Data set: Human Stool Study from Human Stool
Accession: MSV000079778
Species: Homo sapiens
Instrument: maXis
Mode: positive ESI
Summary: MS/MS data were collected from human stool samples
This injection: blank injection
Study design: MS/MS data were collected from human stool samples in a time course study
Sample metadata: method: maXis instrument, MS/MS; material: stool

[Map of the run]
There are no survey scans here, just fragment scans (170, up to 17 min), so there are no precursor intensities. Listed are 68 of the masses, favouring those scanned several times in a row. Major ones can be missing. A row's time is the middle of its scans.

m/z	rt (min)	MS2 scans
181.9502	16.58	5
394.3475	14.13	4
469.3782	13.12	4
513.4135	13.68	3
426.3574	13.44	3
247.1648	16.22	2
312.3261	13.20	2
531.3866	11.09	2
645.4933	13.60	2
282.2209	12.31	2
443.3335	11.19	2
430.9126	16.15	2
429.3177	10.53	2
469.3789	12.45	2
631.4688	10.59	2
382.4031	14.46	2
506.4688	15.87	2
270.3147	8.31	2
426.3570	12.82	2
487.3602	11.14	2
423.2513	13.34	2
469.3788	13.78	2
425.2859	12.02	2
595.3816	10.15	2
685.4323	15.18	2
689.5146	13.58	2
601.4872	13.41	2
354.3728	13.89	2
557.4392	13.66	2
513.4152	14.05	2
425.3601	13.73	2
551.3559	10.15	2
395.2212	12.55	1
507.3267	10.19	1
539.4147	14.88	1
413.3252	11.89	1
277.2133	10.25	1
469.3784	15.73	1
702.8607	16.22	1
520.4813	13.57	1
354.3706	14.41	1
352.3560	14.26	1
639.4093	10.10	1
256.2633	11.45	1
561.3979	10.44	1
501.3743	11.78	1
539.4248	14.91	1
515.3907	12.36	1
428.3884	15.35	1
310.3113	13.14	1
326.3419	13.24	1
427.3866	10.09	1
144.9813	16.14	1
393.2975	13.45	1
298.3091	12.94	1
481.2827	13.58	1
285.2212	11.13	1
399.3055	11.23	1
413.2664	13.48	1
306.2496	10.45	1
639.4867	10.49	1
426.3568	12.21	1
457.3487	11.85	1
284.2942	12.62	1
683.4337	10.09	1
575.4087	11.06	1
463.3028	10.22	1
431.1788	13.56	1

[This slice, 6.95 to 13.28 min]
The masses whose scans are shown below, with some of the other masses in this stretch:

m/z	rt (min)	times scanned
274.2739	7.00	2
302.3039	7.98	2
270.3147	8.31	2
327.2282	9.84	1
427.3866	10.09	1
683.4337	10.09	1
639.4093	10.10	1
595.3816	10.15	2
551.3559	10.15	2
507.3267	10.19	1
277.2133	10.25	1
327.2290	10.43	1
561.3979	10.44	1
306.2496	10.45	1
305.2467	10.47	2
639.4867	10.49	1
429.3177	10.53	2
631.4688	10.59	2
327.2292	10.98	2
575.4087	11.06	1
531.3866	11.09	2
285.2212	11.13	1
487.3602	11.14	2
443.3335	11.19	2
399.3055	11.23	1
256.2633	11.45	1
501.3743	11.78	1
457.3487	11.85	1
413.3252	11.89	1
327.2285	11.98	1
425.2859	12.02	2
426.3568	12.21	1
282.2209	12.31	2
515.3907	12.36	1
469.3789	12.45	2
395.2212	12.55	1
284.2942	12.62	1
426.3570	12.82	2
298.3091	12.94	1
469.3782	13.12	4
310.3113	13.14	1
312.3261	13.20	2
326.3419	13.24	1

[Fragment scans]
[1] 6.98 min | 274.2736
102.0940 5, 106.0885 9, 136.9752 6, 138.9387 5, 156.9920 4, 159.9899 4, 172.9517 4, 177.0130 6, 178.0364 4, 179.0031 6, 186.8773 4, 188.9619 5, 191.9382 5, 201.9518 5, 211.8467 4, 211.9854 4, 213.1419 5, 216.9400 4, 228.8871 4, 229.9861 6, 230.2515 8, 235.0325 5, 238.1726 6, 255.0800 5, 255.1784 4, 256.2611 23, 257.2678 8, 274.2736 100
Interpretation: Best ion formula, uncertain: C16H36NO2+.

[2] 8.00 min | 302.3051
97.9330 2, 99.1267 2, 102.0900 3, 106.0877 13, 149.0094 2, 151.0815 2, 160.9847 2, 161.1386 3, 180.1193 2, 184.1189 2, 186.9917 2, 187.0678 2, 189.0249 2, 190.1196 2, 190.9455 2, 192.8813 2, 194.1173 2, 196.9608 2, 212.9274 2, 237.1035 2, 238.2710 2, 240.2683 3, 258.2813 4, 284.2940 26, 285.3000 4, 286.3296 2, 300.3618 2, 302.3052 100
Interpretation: Ion formula C18H40NO2+; adduct and structure open. (p = 0.92).
Assigned peaks: 302.3052 = precursor; 284.2940 = C18H38NO+ loss of H2O; 258.2813 = C16H36NO+ loss of C2H4O; 240.2683 = C16H34N+ loss of C2H6O2; 106.0877 = C4H12NO2+; 102.0900 = C5H12NO+

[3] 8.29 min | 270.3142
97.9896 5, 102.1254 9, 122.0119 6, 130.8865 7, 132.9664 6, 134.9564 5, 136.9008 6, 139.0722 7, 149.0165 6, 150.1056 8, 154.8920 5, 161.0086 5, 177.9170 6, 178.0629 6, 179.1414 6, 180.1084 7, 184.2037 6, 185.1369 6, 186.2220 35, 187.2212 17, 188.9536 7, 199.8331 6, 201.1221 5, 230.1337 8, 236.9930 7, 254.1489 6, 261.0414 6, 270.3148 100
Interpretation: Best ion formula, uncertain: C18H40N+.

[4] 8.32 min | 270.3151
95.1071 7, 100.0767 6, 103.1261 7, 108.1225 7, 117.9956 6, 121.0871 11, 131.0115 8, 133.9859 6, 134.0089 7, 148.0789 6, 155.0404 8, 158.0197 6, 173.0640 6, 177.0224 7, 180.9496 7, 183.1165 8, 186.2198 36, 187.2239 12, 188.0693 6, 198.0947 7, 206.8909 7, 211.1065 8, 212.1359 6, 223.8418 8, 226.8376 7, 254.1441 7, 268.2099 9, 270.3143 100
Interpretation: Best ion formula, uncertain: C18H40N+.

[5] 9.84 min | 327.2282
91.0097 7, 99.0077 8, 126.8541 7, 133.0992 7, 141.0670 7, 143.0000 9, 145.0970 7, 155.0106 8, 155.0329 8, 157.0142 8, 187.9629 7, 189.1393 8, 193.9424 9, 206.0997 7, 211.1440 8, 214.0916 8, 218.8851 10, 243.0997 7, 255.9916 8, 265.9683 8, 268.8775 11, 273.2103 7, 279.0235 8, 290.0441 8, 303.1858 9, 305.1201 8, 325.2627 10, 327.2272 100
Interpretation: Best ion formula, uncertain: C20H32NaO2+. A better scan would help confirm this.

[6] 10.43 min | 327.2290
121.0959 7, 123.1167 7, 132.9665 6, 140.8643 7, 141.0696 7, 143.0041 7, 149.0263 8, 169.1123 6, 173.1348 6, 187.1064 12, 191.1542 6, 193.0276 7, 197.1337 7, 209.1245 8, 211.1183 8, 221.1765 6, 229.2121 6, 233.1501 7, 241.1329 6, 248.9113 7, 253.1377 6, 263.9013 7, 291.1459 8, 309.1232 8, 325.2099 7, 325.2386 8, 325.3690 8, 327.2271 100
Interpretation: Ion formula C20H32NaO2+; adduct and structure open. Another ion of the same compound would help confirm this.

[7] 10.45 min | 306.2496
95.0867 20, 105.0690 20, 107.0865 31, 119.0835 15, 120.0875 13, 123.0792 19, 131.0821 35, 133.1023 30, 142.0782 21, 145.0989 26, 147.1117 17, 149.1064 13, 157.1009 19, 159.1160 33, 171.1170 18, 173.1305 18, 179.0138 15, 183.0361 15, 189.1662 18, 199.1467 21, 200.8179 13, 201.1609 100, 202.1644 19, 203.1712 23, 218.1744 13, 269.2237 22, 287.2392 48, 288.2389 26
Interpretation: Best ion formula, uncertain: C20H33O2+. The selected precursor is its M+1 isotope peak.

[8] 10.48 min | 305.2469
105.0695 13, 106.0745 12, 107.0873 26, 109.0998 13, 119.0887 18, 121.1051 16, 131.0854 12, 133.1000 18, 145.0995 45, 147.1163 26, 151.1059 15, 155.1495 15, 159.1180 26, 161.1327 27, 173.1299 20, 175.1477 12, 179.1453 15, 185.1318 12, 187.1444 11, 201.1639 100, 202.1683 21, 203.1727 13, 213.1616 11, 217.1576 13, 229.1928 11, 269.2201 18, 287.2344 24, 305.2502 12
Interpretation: Ion formula C20H33O2+; adduct and structure open. (p = 1.00).
Assigned peaks: 305.2502 = precursor; 287.2344 = C20H31O+ loss of H2O; 229.1928 = C17H25+ loss of C3H8O2; 217.1576 = C15H21O+ loss of C5H12O; 201.1639 = C15H21+; 175.1477 = C13H19+; 161.1327 = C12H17+; 159.1180 = C12H15+; 147.1163 = C11H15+; 145.0995 = C11H13+; 133.1000 = C10H13+; 131.0854 = C10H11+; 109.0998 = C8H13+; 107.0873 = C8H11+; 105.0695 = C8H9+

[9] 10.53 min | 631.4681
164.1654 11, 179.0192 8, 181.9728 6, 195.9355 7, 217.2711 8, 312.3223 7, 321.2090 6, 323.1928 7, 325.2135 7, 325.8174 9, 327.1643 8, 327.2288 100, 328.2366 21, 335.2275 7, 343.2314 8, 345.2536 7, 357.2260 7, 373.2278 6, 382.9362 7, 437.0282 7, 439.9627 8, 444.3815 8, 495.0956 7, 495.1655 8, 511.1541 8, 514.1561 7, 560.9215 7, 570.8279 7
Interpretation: Best ion formula, uncertain: C40H64NaO4+. (p = 0.58).
Assigned peaks: 321.2090 = C19H29O4+

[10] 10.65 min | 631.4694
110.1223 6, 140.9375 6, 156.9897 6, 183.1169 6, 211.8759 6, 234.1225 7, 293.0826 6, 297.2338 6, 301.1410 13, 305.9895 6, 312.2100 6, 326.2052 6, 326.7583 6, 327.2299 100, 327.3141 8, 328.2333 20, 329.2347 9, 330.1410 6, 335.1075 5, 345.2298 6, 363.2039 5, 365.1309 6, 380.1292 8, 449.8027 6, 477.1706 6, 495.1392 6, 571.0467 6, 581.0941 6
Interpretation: Candidate ion formulas, none certain: C35H68O7P+ 0.27. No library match.

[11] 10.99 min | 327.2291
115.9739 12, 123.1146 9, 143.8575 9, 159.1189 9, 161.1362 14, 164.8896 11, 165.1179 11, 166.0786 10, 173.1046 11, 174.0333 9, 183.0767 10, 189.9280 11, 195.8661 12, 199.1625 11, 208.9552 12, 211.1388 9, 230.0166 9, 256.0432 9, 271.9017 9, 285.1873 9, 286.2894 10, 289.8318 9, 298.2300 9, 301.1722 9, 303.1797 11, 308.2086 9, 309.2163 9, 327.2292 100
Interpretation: Best ion formula, uncertain: C20H32NaO2+. Another ion of the same compound would help confirm this.

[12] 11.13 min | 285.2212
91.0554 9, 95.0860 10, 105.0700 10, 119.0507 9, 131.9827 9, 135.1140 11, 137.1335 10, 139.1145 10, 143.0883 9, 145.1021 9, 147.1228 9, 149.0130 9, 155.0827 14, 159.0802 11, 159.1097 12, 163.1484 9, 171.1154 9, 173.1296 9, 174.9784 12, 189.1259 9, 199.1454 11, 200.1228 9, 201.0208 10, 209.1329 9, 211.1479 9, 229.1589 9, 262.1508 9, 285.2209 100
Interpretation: Best ion formula, uncertain: C20H29O+. A better scan would help confirm this.

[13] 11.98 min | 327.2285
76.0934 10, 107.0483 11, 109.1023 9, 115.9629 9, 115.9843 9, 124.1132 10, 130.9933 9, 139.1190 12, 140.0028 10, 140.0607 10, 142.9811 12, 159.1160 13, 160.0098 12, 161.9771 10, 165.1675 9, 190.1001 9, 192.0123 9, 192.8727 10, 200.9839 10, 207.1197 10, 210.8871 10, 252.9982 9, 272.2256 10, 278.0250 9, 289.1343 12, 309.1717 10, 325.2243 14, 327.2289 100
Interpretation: Best ion formula, uncertain: C22H31O2+. A better scan would help confirm this.

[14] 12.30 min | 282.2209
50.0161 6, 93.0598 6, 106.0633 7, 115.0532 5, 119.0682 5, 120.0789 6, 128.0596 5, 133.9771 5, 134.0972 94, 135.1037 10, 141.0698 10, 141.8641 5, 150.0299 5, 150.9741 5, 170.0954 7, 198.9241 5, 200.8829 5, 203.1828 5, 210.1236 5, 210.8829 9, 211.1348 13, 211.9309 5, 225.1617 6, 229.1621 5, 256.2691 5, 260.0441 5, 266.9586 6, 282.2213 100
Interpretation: [M+H]+ of C20H27N; a weak lead is DBDPA, CC(C)(C)c1ccc(Nc2ccc(C(C)(C)C)cc2)cc1 or something close to it. (p = 0.58). Class: Benzene and substituted derivatives.
Possible structures for C20H27N [M+H]+ (probability): DBDPA, CC(C)(C)c1ccc(Nc2ccc(C(C)(C)C)cc2)cc1: 43%; N-phenyl-4-(2,4,4-trimethylpentan-2-yl)aniline, CC(C)(C)CC(C)(C)c1ccc(Nc2ccccc2)cc1: 16%; something else: 41%
Assigned peaks: 282.2213 = precursor; 225.1617 = C17H21+ loss of C3H7N; 170.0954 = C12H12N+; 141.0698 = C11H9+; 134.0972 = C9H12N+; 120.0789 = C8H10N+; 115.0532 = C9H7+; 106.0633 = C7H8N+

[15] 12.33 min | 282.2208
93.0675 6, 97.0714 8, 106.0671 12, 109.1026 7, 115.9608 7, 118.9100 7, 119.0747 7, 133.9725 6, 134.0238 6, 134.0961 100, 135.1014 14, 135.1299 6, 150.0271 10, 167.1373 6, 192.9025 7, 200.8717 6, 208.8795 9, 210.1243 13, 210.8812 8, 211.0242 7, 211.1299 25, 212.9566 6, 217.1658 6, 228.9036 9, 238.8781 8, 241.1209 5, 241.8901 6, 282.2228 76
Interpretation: Best ion formula, uncertain: C20H28N+. (p = 0.67). Class: Benzene and substituted derivatives.
Possible structures for C20H27N [M+H]+ (probability): DBDPA, CC(C)(C)c1ccc(Nc2ccc(C(C)(C)C)cc2)cc1: 43%; N-phenyl-4-(2,4,4-trimethylpentan-2-yl)aniline, CC(C)(C)CC(C)(C)c1ccc(Nc2ccccc2)cc1: 16%; something else: 41%
Assigned peaks: 282.2228 = precursor; 134.0961 = C9H12N+; 109.1026 = C8H13+; 106.0671 = C7H8N+

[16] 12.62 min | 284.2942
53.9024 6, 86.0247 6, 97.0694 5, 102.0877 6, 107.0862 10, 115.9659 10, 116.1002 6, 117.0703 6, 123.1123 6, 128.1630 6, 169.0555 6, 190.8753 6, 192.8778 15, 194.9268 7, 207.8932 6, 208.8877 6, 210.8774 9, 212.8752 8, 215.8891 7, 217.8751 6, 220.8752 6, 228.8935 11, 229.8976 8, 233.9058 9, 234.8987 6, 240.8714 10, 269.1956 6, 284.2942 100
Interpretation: Best ion formula, uncertain: C18H38NO+.

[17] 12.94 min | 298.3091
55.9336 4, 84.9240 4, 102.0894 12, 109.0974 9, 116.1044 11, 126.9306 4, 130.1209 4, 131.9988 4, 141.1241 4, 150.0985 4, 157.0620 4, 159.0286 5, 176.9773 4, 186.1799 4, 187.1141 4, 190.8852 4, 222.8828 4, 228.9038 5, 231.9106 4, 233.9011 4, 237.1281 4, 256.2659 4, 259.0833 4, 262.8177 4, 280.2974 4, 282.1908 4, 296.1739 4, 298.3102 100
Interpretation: Best ion formula, uncertain: C19H40NO+.

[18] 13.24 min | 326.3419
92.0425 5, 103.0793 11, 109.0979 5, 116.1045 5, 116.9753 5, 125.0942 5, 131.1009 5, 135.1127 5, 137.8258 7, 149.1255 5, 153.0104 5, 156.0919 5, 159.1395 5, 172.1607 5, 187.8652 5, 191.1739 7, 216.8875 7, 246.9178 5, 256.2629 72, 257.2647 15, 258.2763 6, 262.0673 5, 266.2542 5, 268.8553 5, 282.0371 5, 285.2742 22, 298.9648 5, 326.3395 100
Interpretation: Best ion formula, uncertain: C21H44NO+. (p = 0.58).
Assigned peaks: 326.3395 = precursor; 258.2763 = C16H36NO+ loss of C5H8; 256.2629 = C16H34NO+ loss of C5H10

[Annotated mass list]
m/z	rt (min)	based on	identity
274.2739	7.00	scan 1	tentatively C16H36NO2+
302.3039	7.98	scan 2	C18H40NO2+
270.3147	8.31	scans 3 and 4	tentatively C18H40N+
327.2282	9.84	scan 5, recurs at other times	tentatively C20H32NaO2+ (perhaps background, or a peak's tail)
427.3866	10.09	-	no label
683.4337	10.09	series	probably a PEG-type polymer or detergent, one of a series with steps of C2H4O
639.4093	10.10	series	probably a PEG-type polymer or detergent, one of a series with steps of C2H4O
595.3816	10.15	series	probably a PEG-type polymer or detergent, one of a series with steps of C2H4O
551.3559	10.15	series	probably a PEG-type polymer or detergent, one of a series with steps of C2H4O
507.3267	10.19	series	probably a PEG-type polymer or detergent, one of a series with steps of C2H4O
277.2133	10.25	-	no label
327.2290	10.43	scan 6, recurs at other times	probably C20H32NaO2+ (perhaps background, or a peak's tail)
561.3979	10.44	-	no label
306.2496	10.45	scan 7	perhaps an isotope peak of C20H33O2+
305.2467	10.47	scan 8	C20H33O2+
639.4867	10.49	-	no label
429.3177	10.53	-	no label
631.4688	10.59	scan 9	tentatively C40H64NaO4+
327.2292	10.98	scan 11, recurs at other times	tentatively C20H32NaO2+ (perhaps background, or a peak's tail)
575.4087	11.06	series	probably a PEG-type polymer or detergent, one of a series with steps of C2H4O
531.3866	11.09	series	probably a PEG-type polymer or detergent, one of a series with steps of C2H4O
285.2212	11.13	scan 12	tentatively C20H29O+
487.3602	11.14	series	probably a PEG-type polymer or detergent, one of a series with steps of C2H4O
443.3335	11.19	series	probably a PEG-type polymer or detergent, one of a series with steps of C2H4O
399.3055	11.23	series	probably a PEG-type polymer or detergent, one of a series with steps of C2H4O
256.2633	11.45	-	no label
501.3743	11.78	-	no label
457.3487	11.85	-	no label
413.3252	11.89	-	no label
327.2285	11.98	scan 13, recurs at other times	tentatively C22H31O2+ (perhaps background, or a peak's tail)
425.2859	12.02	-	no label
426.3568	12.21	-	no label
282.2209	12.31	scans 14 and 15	tentatively DBDPA or an isomer, C20H27N [M+H]+, usually a lab contaminant
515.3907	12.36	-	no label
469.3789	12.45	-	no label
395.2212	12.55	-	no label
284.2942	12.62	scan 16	tentatively C18H38NO+
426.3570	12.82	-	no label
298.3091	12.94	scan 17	tentatively C19H40NO+
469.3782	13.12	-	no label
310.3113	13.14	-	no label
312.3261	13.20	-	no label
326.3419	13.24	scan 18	tentatively C21H44NO+